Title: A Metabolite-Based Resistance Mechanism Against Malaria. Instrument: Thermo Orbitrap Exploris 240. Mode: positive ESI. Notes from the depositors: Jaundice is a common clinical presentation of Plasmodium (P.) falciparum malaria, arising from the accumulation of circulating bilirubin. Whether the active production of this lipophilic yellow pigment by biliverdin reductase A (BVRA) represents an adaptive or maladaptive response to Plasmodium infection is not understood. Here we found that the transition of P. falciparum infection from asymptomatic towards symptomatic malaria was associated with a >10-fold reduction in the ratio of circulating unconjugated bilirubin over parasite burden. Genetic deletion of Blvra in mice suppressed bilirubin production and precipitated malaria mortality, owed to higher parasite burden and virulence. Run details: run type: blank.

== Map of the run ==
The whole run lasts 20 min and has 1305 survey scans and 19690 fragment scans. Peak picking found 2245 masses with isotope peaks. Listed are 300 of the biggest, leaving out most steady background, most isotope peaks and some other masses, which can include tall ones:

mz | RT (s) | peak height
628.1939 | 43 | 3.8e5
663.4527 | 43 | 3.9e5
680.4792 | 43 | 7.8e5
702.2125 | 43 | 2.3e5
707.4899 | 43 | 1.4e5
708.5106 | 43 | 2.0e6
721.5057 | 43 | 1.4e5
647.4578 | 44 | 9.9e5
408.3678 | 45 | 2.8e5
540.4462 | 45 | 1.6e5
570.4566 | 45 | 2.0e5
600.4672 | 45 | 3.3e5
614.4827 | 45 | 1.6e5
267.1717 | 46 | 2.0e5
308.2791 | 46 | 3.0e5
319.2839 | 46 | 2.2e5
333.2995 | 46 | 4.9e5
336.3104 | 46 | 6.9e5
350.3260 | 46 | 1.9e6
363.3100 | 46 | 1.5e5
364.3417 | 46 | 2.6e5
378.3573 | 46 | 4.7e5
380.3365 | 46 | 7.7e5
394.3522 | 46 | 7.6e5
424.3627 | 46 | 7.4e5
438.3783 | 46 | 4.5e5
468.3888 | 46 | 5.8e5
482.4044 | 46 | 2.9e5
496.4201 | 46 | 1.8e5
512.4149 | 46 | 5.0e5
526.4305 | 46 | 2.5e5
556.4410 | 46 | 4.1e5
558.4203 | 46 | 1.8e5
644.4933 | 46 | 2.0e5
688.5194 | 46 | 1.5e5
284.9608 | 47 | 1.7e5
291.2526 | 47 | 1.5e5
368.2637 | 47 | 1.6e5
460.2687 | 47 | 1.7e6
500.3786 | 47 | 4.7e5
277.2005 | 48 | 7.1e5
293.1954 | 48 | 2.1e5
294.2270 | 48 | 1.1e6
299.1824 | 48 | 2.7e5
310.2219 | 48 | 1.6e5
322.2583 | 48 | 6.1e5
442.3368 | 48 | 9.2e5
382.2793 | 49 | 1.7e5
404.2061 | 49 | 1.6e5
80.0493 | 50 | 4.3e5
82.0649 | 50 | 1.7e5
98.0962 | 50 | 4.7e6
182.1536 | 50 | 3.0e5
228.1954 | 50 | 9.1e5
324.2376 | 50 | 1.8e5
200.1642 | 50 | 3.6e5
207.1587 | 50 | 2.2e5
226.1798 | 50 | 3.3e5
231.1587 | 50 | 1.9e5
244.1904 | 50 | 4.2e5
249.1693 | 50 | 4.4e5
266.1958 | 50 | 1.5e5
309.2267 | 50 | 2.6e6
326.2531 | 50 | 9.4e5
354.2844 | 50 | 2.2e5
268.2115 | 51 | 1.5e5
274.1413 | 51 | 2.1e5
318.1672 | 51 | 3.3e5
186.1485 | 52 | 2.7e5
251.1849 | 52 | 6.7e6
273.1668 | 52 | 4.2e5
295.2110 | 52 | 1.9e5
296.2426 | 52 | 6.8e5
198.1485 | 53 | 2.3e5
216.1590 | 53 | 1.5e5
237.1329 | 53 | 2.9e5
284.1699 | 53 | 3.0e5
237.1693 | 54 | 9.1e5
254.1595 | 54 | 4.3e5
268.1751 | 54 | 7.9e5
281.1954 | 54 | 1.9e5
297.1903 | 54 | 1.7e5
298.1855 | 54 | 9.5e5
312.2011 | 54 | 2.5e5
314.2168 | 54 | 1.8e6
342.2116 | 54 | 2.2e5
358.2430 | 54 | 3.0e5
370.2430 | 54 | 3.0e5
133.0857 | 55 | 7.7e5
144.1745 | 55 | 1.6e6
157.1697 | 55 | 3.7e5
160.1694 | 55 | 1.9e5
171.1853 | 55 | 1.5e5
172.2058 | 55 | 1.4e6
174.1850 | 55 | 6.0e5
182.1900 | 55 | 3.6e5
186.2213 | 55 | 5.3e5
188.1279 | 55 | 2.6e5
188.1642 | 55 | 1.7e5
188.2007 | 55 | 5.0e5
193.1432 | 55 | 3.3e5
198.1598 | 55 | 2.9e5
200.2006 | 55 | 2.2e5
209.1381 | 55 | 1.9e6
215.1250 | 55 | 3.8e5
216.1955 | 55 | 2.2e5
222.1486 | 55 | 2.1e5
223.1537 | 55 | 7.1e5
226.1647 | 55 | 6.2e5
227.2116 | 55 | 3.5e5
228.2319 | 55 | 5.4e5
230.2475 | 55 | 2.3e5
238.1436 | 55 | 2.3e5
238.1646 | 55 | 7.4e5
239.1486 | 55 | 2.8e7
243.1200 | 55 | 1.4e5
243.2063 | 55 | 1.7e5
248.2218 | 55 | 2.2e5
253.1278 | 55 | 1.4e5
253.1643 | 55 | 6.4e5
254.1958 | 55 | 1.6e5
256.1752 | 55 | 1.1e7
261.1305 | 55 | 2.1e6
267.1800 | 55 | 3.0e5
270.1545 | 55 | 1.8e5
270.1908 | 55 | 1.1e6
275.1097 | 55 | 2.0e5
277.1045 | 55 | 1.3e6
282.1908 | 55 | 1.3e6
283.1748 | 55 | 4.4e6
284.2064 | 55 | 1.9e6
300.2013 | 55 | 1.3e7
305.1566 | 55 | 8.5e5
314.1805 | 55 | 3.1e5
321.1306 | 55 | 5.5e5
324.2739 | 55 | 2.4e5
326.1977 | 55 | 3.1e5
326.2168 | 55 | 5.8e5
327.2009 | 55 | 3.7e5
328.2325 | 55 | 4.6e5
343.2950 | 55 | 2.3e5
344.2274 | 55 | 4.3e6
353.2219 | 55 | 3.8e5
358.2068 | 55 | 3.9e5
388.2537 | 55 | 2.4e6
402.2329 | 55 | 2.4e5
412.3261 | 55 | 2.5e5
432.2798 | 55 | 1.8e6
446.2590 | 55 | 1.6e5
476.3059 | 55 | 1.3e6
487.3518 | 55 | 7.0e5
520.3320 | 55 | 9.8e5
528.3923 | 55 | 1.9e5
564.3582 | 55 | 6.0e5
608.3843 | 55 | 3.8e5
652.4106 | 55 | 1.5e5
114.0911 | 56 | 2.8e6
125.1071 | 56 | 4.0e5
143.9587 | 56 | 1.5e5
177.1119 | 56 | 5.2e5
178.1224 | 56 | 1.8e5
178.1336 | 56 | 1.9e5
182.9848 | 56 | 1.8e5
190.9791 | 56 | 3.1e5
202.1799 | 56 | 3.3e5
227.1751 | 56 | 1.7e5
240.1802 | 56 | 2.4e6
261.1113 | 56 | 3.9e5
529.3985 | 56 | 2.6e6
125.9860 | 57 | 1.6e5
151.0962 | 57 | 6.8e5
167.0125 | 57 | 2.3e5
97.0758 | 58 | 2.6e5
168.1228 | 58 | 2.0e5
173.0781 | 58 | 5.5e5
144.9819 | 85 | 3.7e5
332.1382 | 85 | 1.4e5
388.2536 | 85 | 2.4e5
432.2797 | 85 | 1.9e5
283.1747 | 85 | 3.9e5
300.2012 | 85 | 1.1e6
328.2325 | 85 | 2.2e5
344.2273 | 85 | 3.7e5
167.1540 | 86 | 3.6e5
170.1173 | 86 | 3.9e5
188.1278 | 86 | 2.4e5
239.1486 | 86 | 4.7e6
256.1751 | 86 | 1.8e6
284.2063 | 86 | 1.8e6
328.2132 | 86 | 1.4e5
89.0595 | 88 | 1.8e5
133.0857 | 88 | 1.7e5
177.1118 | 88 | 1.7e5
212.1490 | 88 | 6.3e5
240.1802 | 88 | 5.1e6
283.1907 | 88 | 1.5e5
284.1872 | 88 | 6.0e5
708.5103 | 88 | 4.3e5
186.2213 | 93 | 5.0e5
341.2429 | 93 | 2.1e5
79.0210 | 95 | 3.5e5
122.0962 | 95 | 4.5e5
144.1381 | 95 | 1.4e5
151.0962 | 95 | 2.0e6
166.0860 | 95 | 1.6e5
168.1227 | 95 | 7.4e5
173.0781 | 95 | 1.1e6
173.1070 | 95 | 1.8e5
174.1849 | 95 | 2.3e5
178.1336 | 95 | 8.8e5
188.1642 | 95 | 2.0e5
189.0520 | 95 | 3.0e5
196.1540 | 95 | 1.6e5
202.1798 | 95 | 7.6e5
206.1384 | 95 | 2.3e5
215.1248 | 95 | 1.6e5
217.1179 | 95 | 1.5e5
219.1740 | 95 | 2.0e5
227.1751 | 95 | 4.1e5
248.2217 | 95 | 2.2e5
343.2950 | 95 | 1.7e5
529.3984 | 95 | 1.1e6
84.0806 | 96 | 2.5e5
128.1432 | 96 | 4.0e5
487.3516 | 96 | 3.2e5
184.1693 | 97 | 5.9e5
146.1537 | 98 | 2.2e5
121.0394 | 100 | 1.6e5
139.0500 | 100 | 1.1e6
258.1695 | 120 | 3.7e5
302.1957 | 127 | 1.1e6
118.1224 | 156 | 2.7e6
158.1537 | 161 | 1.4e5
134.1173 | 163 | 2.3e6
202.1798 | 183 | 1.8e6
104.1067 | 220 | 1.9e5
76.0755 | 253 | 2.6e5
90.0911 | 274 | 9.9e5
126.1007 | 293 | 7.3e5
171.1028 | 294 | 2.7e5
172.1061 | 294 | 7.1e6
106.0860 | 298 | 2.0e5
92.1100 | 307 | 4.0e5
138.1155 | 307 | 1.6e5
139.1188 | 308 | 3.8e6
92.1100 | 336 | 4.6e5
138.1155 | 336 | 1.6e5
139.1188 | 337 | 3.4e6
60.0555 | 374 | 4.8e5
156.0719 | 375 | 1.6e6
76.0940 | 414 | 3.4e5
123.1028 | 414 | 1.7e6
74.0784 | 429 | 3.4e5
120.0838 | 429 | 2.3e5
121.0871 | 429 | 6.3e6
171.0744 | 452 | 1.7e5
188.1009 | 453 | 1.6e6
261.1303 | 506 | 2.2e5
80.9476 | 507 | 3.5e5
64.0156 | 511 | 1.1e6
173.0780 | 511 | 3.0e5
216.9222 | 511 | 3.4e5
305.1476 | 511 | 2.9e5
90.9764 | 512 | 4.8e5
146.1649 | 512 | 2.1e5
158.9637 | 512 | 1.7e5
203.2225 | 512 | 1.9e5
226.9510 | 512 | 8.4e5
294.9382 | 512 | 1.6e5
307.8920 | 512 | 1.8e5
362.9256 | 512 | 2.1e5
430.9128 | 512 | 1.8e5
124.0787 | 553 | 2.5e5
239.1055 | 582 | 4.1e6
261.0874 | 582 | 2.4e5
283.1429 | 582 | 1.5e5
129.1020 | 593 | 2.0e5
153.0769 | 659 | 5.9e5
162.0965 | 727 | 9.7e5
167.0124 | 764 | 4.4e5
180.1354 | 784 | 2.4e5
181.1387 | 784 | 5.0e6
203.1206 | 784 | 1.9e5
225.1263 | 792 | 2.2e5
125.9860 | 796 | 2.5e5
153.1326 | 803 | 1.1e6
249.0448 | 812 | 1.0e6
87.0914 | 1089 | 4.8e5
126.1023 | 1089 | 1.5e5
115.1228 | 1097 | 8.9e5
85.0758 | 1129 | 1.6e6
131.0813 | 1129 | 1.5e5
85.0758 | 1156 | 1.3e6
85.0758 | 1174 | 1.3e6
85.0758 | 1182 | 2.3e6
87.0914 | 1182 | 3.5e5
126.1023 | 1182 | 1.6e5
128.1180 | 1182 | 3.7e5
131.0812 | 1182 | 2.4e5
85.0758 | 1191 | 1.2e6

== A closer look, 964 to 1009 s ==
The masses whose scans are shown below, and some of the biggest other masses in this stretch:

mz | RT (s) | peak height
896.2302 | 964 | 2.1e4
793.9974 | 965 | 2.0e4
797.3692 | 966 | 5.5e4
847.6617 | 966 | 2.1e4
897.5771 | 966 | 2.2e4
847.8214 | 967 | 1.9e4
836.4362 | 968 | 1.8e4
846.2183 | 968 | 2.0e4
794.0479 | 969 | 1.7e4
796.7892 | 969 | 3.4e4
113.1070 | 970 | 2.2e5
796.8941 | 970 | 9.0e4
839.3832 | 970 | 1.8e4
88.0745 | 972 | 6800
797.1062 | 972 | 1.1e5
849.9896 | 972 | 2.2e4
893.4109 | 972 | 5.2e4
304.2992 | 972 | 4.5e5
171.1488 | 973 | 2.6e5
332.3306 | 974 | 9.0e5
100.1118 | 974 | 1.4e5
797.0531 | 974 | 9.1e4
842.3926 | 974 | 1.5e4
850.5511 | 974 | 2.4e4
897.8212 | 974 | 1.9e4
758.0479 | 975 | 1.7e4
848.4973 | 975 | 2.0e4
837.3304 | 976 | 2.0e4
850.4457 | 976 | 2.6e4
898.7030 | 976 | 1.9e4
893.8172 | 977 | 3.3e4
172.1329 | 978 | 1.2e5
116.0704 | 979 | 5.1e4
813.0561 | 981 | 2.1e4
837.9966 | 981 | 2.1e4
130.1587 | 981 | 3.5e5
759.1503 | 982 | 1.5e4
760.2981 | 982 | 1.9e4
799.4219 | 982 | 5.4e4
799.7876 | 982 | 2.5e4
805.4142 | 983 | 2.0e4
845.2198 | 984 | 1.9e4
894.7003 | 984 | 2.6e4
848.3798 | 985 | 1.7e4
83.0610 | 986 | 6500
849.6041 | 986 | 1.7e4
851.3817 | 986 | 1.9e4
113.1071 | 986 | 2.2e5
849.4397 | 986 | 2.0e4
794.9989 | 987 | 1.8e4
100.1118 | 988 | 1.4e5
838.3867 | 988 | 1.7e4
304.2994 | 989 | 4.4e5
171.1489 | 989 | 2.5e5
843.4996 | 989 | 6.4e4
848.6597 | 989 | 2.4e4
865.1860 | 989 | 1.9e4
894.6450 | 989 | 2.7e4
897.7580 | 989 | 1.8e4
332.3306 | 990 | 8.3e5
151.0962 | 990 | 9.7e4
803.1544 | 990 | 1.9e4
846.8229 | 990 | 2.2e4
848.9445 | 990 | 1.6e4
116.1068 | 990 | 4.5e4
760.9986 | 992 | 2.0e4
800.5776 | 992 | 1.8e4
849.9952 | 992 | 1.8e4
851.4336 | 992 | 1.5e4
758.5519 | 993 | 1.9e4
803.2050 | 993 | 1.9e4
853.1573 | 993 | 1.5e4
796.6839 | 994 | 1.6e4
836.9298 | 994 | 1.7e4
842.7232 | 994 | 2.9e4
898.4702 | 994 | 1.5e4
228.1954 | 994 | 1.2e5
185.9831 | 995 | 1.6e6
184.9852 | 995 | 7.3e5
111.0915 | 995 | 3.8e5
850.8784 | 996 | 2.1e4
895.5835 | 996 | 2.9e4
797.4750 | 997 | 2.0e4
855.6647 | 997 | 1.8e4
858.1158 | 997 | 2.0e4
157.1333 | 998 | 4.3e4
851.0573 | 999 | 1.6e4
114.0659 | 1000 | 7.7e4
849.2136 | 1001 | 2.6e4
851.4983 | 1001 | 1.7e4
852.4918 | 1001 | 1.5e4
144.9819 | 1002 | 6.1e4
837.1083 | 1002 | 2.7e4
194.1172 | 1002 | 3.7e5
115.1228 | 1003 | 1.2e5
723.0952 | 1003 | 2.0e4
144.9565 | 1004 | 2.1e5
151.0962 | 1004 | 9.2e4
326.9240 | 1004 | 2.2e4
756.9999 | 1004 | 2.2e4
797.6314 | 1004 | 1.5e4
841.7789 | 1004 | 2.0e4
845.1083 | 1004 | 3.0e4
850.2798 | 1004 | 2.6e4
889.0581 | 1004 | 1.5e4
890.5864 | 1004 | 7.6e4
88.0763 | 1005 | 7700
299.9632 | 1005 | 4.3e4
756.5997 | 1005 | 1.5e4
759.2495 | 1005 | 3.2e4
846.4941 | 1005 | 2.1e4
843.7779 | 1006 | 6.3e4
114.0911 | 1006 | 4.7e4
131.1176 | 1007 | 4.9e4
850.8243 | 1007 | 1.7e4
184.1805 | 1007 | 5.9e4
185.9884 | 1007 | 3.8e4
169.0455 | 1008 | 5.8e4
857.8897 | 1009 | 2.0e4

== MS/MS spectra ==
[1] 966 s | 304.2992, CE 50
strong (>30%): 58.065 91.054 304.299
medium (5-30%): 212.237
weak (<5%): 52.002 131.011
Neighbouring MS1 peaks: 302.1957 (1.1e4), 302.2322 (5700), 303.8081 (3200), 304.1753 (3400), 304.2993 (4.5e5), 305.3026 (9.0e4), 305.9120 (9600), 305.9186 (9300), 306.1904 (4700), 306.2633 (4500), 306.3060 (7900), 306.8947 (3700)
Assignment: Ion formula C21H38N+; adduct and structure open. Likely class: Benzene and substituted derivatives.
Fragment ions: 304.299 precursor | 212.237 C14H30N+ loss of C7H8 | 91.054 C7H7+ | 58.065 C3H8N+

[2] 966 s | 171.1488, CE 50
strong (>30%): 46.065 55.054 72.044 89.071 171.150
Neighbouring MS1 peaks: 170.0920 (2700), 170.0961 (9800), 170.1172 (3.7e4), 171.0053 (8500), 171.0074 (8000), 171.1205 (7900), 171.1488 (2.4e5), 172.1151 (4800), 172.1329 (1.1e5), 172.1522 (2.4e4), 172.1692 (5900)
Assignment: Ion C9H19N2O+, likely [M+H]+ of C9H18N2O; structure open. Likely class: Organic carbonic acids and derivatives.
Fragment ions: 171.150 precursor | 89.071 C3H9N2O+ loss of C6H10 | 72.044 C3H6NO+ loss of C6H13N | 55.054 C4H7+ | 46.065 C2H8N+
Chance of each structure for C9H18N2O [M+H]+: 3-Cyclohexyl-1,1-dimethylurea, CN(C)C(=O)NC1CCCCC1: 31% | other: 69%

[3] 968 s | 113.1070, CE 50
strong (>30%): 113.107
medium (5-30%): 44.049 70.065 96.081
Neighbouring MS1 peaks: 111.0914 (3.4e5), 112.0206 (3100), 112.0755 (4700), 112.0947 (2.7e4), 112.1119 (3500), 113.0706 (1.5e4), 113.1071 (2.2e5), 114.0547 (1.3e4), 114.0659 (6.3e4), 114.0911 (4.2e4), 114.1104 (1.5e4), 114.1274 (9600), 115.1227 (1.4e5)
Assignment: Ion formula C6H13N2+; adduct and structure open.
Fragment ions: 113.107 precursor | 96.081 C6H10N+ loss of NH3 | 70.065 C4H8N+ loss of C2H5N | 44.049 C2H6N+ loss of C4H7N
Chance of each structure for C6H12N2 [M+H]+: 2,4,5-trimethyl-2,3-dihydro-1H-imidazole, CC1=C(C)NC(C)N1: 6% | 5,6-dimethyl-1,2,3,6-tetrahydropyrazine, CC1=NCCNC1C: 6% | 1,2,3,6,7,8-hexahydro-1,4-diazocine, C1=NCCNCCC1: 6% | 1-[(2R)-pyrrolidin-2-yl]ethanimine, CC(=N)C1CCCN1: 3% | other: 79%

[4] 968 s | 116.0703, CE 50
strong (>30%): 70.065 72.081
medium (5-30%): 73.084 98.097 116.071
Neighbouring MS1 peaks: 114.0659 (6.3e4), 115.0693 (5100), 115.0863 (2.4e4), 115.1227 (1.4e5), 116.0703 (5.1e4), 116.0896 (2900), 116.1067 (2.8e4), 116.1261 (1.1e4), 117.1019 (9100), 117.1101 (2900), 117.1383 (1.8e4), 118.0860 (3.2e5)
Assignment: C5H9NO2, seen as [M+H]+; assigned to Proline, O=C(O)C1CCCN1. Likely class: Carboxylic acids and derivatives.
Fragment ions: 116.071 precursor | 72.081 C4H10N+ loss of CO2 | 70.065 C4H8N+ pyrrolinium (proline/pyrrolidine immonium)
Chance of each structure for C5H9NO2 [M+H]+: Proline, O=C(O)C1CCCN1: 94% | other: 6%

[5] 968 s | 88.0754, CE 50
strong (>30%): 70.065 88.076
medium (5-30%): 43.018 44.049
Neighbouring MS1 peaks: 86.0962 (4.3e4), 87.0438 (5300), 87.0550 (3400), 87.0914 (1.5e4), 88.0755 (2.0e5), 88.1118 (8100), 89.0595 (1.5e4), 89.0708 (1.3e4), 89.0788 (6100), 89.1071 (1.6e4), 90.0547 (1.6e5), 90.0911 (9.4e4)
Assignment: Ion C4H10NO+, likely [M+H]+ of C4H9NO; structure open.
Fragment ions: 88.076 precursor | 70.065 C4H8N+ loss of H2O | 44.049 C2H6N+ loss of C2H4O | 43.018 C2H3O+ loss of C2H7N
Chance of each structure for C4H9NO [M+H]+: Dimethylacetamide, CC(=O)N(C)C: 18% | 3-aminobutan-2-one, CC(=O)C(C)N: 5% | other: 77%

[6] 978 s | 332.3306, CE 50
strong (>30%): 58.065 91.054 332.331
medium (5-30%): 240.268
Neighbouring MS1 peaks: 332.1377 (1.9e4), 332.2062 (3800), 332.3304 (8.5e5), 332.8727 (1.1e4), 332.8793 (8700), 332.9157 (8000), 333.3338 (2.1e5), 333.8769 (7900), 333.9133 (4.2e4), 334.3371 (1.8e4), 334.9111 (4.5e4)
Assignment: Benzyl-dimethyl-tetradecylammonium, CCCCCCCCCCCCCC[N+](C)(C)Cc1ccccc1 or a close isomer (C23H42N, [M]+). Likely class: Benzene and substituted derivatives.
Fragment ions: 332.331 precursor | 240.268 C16H34N+ loss of C7H8 | 91.054 C7H7+ | 58.065 C3H8N+

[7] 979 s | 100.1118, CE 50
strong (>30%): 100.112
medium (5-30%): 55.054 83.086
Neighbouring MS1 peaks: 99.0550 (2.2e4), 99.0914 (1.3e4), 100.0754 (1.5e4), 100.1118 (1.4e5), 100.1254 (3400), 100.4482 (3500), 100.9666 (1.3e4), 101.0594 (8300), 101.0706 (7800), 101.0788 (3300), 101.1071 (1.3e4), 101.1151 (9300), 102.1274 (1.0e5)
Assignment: Ion formula C6H14N+; adduct and structure open.
Fragment ions: 100.112 precursor | 83.086 C6H11+ loss of NH3 | 55.054 C4H7+ loss of C2H7N

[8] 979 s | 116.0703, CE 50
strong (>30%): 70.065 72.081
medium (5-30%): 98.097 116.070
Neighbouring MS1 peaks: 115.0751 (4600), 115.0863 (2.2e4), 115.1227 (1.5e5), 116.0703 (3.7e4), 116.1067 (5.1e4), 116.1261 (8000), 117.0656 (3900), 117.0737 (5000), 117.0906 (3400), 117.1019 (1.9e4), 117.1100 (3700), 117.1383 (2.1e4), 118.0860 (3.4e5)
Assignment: C5H9NO2, seen as [M+H]+; assigned to Proline, O=C(O)C1CCCN1.
Fragment ions: 116.070 precursor | 72.081 C4H10N+ loss of CO2 | 70.065 C4H8N+ pyrrolinium (proline/pyrrolidine immonium)
Chance of each structure for C5H9NO2 [M+H]+: Proline, O=C(O)C1CCCN1: 95% | other: 5%

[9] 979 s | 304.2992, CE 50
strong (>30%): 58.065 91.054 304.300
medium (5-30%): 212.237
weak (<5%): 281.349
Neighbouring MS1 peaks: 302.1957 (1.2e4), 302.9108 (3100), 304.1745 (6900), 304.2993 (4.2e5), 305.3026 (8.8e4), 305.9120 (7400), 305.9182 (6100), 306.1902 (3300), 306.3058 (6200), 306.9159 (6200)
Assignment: Benzododecinium, CCCCCCCCCCCC[N+](C)(C)Cc1ccccc1 or a close isomer (C21H38N, [M]+).
Fragment ions: 304.300 precursor | 212.237 C14H30N+ loss of C7H8 | 91.054 C7H7+ | 58.065 C3H8N+

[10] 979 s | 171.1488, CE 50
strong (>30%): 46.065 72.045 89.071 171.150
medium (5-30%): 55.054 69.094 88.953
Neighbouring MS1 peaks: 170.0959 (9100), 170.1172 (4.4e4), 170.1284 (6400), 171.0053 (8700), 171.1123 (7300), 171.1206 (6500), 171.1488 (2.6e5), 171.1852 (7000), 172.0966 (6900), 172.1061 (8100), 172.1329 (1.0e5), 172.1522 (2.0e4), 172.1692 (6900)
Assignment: C9H18N2O, seen as [M+H]+; assigned to 3-Cyclohexyl-1,1-dimethylurea, CN(C)C(=O)NC1CCCCC1. Likely class: Organic carbonic acids and derivatives.
Fragment ions: 171.150 precursor | 89.071 C3H9N2O+ loss of C6H10 | 72.045 C3H6NO+ loss of C6H13N | 55.054 C4H7+ | 46.065 C2H8N+
Chance of each structure for C9H18N2O [M+H]+: 3-Cyclohexyl-1,1-dimethylurea, CN(C)C(=O)NC1CCCCC1: 90% | other: 10%

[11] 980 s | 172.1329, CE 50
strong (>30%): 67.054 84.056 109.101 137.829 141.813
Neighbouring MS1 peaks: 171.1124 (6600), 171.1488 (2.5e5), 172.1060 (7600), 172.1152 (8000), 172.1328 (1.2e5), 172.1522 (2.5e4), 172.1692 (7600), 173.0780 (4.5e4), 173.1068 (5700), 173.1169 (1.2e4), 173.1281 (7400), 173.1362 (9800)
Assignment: Ion formula C9H18NO2+; adduct and structure open.
Fragment ions: 109.101 C8H13+ loss of CH5NO2 | 67.054 C5H7+

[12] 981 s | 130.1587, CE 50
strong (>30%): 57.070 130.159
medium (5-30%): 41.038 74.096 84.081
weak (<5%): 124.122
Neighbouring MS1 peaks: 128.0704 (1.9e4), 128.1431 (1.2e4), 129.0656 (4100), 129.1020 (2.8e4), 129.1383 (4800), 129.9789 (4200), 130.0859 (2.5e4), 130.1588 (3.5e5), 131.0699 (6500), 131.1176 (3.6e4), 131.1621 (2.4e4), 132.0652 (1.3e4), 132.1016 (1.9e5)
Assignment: Ion formula C8H20N+; adduct and structure open. Likely class: Organonitrogen compounds.
Fragment ions: 130.159 precursor | 74.096 C4H12N+ loss of C4H8 | 57.070 C4H9+ loss of C4H11N | 41.038 C3H5+

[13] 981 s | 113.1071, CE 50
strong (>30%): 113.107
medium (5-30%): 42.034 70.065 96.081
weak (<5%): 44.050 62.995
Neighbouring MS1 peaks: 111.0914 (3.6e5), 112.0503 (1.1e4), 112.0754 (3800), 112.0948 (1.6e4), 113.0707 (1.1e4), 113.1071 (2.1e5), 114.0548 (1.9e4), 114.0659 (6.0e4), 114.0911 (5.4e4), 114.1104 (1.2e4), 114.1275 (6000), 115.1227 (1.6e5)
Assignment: Ion formula C6H13N2+; adduct and structure open.
Fragment ions: 113.107 precursor | 96.081 C6H10N+ loss of NH3 | 70.065 C4H8N+ loss of C2H5N | 44.050 C2H6N+ loss of C4H7N | 42.034 C2H4N+ loss of C4H9N
Chance of each structure for C6H12N2 [M+H]+: 2,4,5-trimethyl-2,3-dihydro-1H-imidazole, CC1=C(C)NC(C)N1: 3% | 5,6-dimethyl-1,2,3,6-tetrahydropyrazine, CC1=NCCNC1C: 3% | 1,2,3,6,7,8-hexahydro-1,4-diazocine, C1=NCCNCCC1: 3% | 1-[(2R)-pyrrolidin-2-yl]ethanimine, CC(=N)C1CCCN1: 3% | other: 88%

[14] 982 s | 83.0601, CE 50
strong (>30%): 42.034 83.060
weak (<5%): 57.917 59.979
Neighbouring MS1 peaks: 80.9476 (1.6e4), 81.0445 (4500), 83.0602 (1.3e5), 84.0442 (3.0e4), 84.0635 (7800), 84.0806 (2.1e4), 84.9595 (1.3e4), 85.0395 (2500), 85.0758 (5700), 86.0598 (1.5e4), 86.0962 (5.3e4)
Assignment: Ion formula C4H7N2+; adduct and structure open.
Fragment ions: 83.060 precursor | 42.034 C2H4N+ loss of C2H3N

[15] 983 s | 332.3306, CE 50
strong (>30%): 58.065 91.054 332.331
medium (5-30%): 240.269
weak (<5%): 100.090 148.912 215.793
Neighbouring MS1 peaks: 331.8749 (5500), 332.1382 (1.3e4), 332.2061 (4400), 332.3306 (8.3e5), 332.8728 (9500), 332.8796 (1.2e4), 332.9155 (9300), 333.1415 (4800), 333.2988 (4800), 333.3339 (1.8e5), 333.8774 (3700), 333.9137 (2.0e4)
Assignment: Ion formula C23H42N+; adduct and structure open. Likely class: Benzene and substituted derivatives.
Fragment ions: 332.331 precursor | 240.269 C16H34N+ loss of C7H8 | 91.054 C7H7+ | 58.065 C3H8N+

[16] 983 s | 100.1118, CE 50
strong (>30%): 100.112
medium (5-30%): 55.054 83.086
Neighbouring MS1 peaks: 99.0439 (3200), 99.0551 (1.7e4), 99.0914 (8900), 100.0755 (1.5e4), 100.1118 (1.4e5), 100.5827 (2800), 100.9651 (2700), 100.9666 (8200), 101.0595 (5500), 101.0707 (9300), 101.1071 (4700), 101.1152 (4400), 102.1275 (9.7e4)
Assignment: Ion formula C6H14N+; adduct and structure open.
Fragment ions: 100.112 precursor | 83.086 C6H11+ loss of NH3 | 55.054 C4H7+ loss of C2H7N

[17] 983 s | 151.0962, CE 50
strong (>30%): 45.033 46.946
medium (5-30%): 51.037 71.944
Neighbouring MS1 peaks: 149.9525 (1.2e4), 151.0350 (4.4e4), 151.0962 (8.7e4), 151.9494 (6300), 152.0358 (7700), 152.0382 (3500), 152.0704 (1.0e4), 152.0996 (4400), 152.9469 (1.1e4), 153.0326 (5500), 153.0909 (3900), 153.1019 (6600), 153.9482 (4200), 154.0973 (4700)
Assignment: Ion formula C6H15O4+; adduct and structure open.
Fragment ions: 45.033 C2H5O+
Chance of each structure for C6H14O4 [M+H]+: Triethylene glycol, OCCOCCOCCO: 25% | 2,4-dimethoxybutane-1,3-diol, COCC(O)C(CO)OC: 4% | other: 71%

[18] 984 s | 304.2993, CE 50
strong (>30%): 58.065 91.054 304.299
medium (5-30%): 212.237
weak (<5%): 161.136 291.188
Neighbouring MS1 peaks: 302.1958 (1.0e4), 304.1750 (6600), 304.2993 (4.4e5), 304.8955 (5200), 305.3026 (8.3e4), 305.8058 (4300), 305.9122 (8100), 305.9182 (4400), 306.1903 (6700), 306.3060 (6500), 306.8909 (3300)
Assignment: Ion formula C21H38N+; adduct and structure open.
Fragment ions: 304.299 precursor | 212.237 C14H30N+ loss of C7H8 | 91.054 C7H7+ | 58.065 C3H8N+

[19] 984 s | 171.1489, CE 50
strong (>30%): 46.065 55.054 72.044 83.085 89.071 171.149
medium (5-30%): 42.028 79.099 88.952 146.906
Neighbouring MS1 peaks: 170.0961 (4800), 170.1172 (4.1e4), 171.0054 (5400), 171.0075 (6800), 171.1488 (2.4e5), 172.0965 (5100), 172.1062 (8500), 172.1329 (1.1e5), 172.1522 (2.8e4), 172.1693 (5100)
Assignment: C9H18N2O, seen as [M+H]+; assigned to 3-Cyclohexyl-1,1-dimethylurea, CN(C)C(=O)NC1CCCCC1. Likely class: Organic carbonic acids and derivatives.
Fragment ions: 171.149 precursor | 89.071 C3H9N2O+ loss of C6H10 | 83.085 C6H11+ loss of C3H8N2O | 72.044 C3H6NO+ loss of C6H13N | 55.054 C4H7+ | 46.065 C2H8N+
Chance of each structure for C9H18N2O [M+H]+: 3-Cyclohexyl-1,1-dimethylurea, CN(C)C(=O)NC1CCCCC1: 90% | other: 10%

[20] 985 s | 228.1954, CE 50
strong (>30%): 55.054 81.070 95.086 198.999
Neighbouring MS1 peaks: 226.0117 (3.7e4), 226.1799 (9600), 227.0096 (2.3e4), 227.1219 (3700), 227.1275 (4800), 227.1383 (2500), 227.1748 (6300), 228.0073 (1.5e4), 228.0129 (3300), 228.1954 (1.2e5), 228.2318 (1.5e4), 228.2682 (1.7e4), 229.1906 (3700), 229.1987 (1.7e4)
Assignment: Ion formula C13H26NO2+; adduct and structure open.
Fragment ions: 95.086 C7H11+ | 81.070 C6H9+ | 55.054 C4H7+

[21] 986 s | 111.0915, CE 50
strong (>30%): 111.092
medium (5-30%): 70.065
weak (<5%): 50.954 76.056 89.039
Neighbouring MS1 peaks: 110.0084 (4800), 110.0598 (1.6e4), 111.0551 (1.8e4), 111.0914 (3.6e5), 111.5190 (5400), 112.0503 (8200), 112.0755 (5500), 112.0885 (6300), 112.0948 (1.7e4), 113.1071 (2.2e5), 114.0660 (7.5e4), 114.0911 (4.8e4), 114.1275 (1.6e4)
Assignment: Ion formula C6H11N2+; adduct and structure open.
Fragment ions: 111.092 precursor | 70.065 C4H8N+ loss of C2H3N

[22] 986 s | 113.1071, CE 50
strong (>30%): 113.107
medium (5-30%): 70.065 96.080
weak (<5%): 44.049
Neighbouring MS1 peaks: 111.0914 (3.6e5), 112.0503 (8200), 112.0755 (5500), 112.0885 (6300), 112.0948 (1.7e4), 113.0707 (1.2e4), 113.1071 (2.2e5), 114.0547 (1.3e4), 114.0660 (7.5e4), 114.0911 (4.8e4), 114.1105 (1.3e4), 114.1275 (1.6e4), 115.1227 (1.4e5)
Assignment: Ion formula C6H13N2+; adduct and structure open.
Fragment ions: 113.107 precursor | 96.080 C6H10N+ loss of NH3 | 70.065 C4H8N+ loss of C2H5N | 44.049 C2H6N+ loss of C4H7N
Chance of each structure for C6H12N2 [M+H]+: 2,4,5-trimethyl-2,3-dihydro-1H-imidazole, CC1=C(C)NC(C)N1: 3% | 5,6-dimethyl-1,2,3,6-tetrahydropyrazine, CC1=NCCNC1C: 3% | 1,2,3,6,7,8-hexahydro-1,4-diazocine, C1=NCCNCCC1: 3% | 1-[(2R)-pyrrolidin-2-yl]ethanimine, CC(=N)C1CCCN1: 3% | other: 88%

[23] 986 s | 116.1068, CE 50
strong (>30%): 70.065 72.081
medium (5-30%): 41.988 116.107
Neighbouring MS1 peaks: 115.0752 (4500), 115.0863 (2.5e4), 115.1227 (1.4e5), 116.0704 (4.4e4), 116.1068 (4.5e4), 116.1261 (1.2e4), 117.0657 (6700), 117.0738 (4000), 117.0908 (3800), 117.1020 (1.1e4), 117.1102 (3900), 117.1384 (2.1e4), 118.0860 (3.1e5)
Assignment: Ion formula C6H14NO+; adduct and structure open.
Fragment ions: 116.107 precursor | 72.081 C4H10N+ loss of C2H4O | 70.065 C4H8N+ loss of C2H6O

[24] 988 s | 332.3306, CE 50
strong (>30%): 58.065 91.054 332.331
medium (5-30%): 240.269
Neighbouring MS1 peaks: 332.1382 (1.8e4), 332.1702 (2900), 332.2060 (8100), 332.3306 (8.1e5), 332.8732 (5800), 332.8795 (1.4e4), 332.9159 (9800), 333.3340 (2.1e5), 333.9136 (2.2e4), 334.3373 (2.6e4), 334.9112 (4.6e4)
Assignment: Benzyl-dimethyl-tetradecylammonium, CCCCCCCCCCCCCC[N+](C)(C)Cc1ccccc1 or a close isomer (C23H42N, [M]+). Likely class: Benzene and substituted derivatives.
Fragment ions: 332.331 precursor | 240.269 C16H34N+ loss of C7H8 | 91.054 C7H7+ | 58.065 C3H8N+

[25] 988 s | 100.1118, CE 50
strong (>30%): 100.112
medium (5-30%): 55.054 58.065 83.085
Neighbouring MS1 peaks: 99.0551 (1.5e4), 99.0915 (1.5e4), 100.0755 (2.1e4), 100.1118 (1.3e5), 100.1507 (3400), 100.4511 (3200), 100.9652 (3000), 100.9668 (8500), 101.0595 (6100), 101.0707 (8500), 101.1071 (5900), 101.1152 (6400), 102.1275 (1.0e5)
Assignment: Ion formula C6H14N+; adduct and structure open.
Fragment ions: 100.112 precursor | 83.085 C6H11+ loss of NH3 | 58.065 C3H8N+ loss of C3H6 | 55.054 C4H7+ loss of C2H7N

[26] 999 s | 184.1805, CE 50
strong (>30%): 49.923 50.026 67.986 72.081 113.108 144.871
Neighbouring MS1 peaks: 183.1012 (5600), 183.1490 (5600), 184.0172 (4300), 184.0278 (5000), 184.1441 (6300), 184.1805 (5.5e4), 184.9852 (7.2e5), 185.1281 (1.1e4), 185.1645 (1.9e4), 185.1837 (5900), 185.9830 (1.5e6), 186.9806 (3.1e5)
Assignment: Ion formula C10H22N3+; adduct and structure open. A better scan would help confirm this. Much of the strong signal is not assigned to this ion.

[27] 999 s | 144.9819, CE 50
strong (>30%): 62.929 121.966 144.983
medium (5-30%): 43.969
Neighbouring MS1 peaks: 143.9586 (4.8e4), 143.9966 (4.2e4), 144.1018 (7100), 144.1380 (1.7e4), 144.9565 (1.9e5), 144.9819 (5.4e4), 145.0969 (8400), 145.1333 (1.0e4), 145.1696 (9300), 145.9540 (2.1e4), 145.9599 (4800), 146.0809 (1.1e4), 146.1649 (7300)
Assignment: Likely inorganic or metal-containing ion. A better scan would help confirm this. The spectrum may be mixed.

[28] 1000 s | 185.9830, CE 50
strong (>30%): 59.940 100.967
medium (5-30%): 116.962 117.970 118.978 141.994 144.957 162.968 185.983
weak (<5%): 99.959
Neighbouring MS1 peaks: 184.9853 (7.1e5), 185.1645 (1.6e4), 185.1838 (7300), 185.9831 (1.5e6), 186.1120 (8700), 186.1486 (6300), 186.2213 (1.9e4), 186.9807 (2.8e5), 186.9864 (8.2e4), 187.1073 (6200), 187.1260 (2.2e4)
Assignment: Likely inorganic or metal-containing ion.

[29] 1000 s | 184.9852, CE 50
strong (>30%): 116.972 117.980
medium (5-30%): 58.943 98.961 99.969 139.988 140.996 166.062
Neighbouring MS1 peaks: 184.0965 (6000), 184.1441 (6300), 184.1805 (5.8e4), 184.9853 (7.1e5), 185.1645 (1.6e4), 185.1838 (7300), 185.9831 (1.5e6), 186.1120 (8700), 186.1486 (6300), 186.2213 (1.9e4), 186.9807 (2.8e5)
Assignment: Likely inorganic or metal-containing ion.

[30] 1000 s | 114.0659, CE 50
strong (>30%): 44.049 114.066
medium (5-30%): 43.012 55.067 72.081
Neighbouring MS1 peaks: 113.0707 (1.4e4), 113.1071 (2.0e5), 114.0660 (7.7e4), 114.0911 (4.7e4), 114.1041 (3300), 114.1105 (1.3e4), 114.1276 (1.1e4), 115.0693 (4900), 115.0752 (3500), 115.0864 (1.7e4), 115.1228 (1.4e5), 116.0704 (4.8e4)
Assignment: Best ion formula, uncertain: C4H8N3O+. The spectrum may be mixed.
Fragment ions: 114.066 precursor | 44.049 C2H6N+ loss of C2H2N2O
Chance of each structure for C4H7N3O [M+H]+: Creatinine, CN1CC(=O)NC1=N: 26% | other: 74%

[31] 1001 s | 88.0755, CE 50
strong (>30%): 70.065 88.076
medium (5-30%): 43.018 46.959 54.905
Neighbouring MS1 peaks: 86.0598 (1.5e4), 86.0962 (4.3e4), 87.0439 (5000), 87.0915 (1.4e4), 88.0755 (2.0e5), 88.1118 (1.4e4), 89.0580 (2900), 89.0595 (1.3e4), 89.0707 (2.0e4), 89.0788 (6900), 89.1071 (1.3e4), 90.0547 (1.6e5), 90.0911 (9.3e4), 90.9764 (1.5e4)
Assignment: Ion C4H10NO+, likely [M+H]+ of C4H9NO; structure open.
Fragment ions: 88.076 precursor | 70.065 C4H8N+ loss of H2O | 43.018 C2H3O+ loss of C2H7N
Chance of each structure for C4H9NO [M+H]+: 3-aminobut-3-en-2-ol, C=C(N)C(C)O: 5% | 2-(1-Aziridinyl)ethanol, OCCN1CC1: 5% | (1-methylaziridin-2-yl)methanol, CN1CC1CO: 4% | other: 86%

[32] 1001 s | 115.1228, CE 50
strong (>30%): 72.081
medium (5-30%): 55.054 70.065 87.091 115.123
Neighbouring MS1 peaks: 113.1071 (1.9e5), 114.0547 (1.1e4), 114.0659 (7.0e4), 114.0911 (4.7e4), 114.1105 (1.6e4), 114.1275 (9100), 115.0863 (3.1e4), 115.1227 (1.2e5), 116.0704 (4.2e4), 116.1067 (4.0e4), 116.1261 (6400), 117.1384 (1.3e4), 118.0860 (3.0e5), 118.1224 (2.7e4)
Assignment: Ion C6H15N2+, likely [M+H]+ of C6H14N2; structure open.
Fragment ions: 115.123 precursor | 87.091 C4H11N2+ loss of C2H4 | 72.081 C4H10N+ loss of C2H5N | 70.065 C4H8N+ loss of C2H7N | 55.054 C4H7+ loss of C2H8N2
Chance of each structure for C6H14N2 [M+H]+: 2,4,5-trimethylimidazolidine, CC1NC(C)C(C)N1: 5% | 2-methyl-1,3-diazepane, CC1NCCCCN1: 4% | N'-ethenylbutane-1,4-diamine, C=CNCCCCN: 4% | 2-(aziridin-1-yl)-2-methylpropan-1-amine, CC(C)(CN)N1CC1: 3% | other: 84%

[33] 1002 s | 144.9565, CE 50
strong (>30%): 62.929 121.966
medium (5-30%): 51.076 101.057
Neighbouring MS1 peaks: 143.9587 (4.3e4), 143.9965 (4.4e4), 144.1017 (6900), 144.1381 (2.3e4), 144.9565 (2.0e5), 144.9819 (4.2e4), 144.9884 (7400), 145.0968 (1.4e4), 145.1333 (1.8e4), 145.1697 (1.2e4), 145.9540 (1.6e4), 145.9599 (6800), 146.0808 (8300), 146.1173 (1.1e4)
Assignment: Likely inorganic or metal-containing ion.

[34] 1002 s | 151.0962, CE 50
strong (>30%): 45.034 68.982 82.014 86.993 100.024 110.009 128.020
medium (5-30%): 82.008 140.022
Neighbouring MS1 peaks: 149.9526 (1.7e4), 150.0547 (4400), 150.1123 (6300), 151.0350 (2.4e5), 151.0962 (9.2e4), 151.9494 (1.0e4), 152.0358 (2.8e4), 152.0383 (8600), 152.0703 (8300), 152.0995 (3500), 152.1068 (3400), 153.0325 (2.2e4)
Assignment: Ion formula C6H15O4+; adduct and structure open. Much of the strong signal is not assigned to this ion. The spectrum may be mixed.

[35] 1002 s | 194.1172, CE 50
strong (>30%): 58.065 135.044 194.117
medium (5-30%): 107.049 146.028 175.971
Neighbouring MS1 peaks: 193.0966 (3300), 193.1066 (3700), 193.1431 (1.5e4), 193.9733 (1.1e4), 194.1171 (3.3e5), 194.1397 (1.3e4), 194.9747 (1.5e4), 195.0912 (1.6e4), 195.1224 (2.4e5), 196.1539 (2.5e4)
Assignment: Precursor loses C3H9N to 135.044.

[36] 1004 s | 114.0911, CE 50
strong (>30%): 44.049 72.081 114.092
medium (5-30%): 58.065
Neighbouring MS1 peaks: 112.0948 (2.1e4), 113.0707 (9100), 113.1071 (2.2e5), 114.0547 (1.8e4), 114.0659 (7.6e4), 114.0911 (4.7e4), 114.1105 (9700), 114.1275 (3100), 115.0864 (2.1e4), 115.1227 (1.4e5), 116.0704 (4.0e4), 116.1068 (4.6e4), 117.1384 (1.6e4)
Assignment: Ion C6H12NO+, likely [M+H]+ of C6H11NO; structure open. The spectrum may be mixed.
Fragment ions: 114.092 precursor | 72.081 C4H10N+ loss of C2H2O | 58.065 C3H8N+ loss of C3H4O | 44.049 C2H6N+ loss of C4H6O

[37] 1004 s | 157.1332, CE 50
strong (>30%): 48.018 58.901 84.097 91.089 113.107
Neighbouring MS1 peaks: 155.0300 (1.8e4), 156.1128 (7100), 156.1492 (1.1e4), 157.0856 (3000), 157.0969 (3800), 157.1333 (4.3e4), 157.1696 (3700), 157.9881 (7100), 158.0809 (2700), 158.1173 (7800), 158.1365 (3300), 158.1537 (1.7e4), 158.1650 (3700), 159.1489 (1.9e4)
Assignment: Best ion formula, uncertain: C8H17N2O+. Much of the strong signal is not assigned to this ion.

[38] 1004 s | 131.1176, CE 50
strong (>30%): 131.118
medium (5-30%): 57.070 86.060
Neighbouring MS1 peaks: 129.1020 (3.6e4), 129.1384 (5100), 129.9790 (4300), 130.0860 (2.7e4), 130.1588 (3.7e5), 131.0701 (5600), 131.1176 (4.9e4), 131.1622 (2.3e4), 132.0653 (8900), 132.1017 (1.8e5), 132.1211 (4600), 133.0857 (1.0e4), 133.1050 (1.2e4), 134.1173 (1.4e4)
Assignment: Ion C6H15N2O+, likely [M+H]+ of C6H14N2O; structure open.
Fragment ions: 131.118 precursor | 86.060 C4H8NO+ loss of C2H7N | 57.070 C4H9+ loss of C2H6N2O

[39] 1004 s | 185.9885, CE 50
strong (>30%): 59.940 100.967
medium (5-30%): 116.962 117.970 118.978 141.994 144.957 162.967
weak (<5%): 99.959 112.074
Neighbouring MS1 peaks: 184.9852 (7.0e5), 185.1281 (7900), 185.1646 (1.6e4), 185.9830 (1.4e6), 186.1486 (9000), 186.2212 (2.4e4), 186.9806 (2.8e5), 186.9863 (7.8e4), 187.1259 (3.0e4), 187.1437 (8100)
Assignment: Likely inorganic or metal-containing ion. The spectrum may be mixed.

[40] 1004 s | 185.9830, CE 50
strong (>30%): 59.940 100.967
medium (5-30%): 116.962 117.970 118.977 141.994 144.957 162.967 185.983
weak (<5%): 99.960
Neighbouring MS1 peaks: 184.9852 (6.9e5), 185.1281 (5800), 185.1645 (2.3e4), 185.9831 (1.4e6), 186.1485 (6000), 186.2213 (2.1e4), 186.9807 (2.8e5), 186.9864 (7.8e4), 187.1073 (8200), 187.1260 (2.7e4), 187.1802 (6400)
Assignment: Likely inorganic or metal-containing ion.

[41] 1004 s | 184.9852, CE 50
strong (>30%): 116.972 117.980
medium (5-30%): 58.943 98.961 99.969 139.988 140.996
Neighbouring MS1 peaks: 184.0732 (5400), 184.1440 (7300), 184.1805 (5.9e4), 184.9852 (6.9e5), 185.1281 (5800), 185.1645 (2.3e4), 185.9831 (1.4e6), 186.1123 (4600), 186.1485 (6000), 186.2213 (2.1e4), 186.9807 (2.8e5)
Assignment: Likely inorganic or metal-containing ion.

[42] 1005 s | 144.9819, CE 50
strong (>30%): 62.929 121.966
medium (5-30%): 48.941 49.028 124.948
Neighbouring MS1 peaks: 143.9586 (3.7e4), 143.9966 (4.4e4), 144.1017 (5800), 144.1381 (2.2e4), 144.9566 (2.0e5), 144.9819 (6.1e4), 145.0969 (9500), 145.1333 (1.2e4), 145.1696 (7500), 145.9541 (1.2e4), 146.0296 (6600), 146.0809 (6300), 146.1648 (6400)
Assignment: Likely inorganic or metal-containing ion. The spectrum may be mixed.

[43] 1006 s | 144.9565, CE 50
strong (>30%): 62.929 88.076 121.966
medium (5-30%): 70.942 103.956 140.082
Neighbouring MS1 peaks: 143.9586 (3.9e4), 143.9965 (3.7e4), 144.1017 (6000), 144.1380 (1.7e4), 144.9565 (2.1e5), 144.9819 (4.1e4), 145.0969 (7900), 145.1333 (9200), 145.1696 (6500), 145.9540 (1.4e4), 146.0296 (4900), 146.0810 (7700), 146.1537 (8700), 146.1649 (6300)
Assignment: Likely inorganic or metal-containing ion. A better scan would help confirm this.

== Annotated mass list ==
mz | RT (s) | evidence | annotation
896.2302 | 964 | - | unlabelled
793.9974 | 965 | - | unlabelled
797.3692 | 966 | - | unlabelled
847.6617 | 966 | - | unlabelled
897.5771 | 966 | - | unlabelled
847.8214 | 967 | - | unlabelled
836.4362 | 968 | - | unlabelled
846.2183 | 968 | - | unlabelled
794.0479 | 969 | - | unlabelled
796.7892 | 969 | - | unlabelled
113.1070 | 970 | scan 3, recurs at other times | C6H13N2+ (perhaps background, or a peak's tail)
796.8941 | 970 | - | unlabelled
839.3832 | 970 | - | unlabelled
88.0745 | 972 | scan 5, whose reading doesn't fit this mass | unlabelled
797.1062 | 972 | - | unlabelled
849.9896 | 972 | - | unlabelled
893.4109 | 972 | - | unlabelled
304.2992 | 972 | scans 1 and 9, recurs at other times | Benzododecinium or an isomer, C21H38N [M]+, usually a lab contaminant (perhaps background, or a peak's tail)
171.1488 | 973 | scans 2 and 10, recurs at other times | 3-Cyclohexyl-1,1-dimethylurea, C9H18N2O [M+H]+ (perhaps background, or a peak's tail)
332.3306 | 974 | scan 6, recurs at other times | Benzyl-dimethyl-tetradecylammonium or an isomer, C23H42N [M]+, usually a lab contaminant (perhaps background, or a peak's tail)
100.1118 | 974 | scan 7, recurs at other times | C6H14N+ (perhaps background, or a peak's tail)
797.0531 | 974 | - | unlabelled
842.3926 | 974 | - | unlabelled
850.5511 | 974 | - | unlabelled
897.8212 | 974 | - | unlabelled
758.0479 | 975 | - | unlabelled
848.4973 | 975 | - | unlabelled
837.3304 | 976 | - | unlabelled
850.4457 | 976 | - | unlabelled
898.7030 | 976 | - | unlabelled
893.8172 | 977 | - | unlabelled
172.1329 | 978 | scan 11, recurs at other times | C9H18NO2+ (perhaps background, or a peak's tail)
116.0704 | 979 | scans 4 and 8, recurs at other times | Proline, C5H9NO2 [M+H]+ (perhaps background, or a peak's tail)
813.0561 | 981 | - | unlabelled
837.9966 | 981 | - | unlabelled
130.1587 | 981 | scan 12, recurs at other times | C8H20N+ (perhaps background, or a peak's tail)
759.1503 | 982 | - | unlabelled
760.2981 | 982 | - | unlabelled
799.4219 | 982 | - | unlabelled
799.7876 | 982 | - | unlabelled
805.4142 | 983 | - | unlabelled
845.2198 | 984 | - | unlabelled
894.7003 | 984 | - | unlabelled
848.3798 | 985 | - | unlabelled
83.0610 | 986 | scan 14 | C4H7N2+
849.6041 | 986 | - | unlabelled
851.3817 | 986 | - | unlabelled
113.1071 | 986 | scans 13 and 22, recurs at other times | C6H13N2+ (perhaps background, or a peak's tail)
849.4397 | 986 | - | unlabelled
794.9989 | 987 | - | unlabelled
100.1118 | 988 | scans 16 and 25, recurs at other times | C6H14N+ (perhaps background, or a peak's tail)
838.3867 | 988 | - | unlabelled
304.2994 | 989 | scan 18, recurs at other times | C21H38N+ (perhaps background, or a peak's tail)
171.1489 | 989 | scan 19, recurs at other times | 3-Cyclohexyl-1,1-dimethylurea, C9H18N2O [M+H]+ (perhaps background, or a peak's tail)
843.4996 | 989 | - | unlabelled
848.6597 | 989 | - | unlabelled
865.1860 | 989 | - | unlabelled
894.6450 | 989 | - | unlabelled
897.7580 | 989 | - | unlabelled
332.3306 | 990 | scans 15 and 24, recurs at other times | Benzyl-dimethyl-tetradecylammonium or an isomer, C23H42N [M]+, usually a lab contaminant (perhaps background, or a peak's tail)
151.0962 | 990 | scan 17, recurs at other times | C6H15O4+ (perhaps background, or a peak's tail)
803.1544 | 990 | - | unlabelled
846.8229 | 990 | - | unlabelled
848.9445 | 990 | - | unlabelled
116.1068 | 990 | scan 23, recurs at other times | C6H14NO+ (perhaps background, or a peak's tail)
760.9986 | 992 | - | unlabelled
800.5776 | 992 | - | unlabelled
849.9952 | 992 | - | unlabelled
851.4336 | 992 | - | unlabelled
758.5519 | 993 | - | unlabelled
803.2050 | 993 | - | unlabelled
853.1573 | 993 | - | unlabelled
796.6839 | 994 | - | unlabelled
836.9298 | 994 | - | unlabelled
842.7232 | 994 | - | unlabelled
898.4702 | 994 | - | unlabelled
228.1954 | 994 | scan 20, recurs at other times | C13H26NO2+ (perhaps background, or a peak's tail)
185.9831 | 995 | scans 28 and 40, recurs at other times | probably an inorganic or metal-containing ion (perhaps background, or a peak's tail)
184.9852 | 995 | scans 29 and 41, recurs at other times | probably an inorganic or metal-containing ion (perhaps background, or a peak's tail)
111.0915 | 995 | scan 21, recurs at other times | C6H11N2+ (perhaps background, or a peak's tail)
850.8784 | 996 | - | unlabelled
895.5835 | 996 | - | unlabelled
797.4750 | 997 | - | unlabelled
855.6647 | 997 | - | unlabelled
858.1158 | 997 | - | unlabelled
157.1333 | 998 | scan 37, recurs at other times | tentatively C8H17N2O+ (the spectrum may be mixed) (perhaps background, or a peak's tail)
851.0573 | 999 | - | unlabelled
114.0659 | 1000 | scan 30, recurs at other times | tentatively C4H8N3O+ (the spectrum may be mixed) (perhaps background, or a peak's tail)
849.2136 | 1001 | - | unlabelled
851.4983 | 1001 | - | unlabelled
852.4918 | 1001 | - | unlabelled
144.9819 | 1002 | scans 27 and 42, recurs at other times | probably an inorganic or metal-containing ion (perhaps background, or a peak's tail)
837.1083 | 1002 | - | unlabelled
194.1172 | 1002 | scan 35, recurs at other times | unlabelled (perhaps background, or a peak's tail)
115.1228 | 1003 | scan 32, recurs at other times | probably C6H14N2 [M+H]+ (perhaps background, or a peak's tail)
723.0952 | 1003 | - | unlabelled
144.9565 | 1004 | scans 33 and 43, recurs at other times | probably an inorganic or metal-containing ion (perhaps background, or a peak's tail)
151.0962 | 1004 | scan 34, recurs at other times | probably C6H15O4+ (the spectrum may be mixed) (perhaps background, or a peak's tail)
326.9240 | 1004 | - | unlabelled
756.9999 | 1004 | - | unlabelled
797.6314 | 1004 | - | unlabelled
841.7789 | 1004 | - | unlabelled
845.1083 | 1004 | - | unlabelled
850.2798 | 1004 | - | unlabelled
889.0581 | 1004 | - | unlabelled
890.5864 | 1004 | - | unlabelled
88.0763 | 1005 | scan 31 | probably C4H9NO [M+H]+
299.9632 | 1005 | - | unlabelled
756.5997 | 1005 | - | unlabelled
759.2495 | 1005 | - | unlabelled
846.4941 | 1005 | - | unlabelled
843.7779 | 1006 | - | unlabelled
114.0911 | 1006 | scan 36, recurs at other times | probably C6H11NO [M+H]+ (the spectrum may be mixed) (perhaps background, or a peak's tail)
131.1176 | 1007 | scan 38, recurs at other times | probably C6H14N2O [M+H]+ (perhaps background, or a peak's tail)
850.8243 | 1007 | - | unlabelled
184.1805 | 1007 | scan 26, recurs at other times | probably C10H22N3+ (the spectrum may be mixed) (perhaps background, or a peak's tail)
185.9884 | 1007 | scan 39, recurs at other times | probably an inorganic or metal-containing ion (perhaps background, or a peak's tail)
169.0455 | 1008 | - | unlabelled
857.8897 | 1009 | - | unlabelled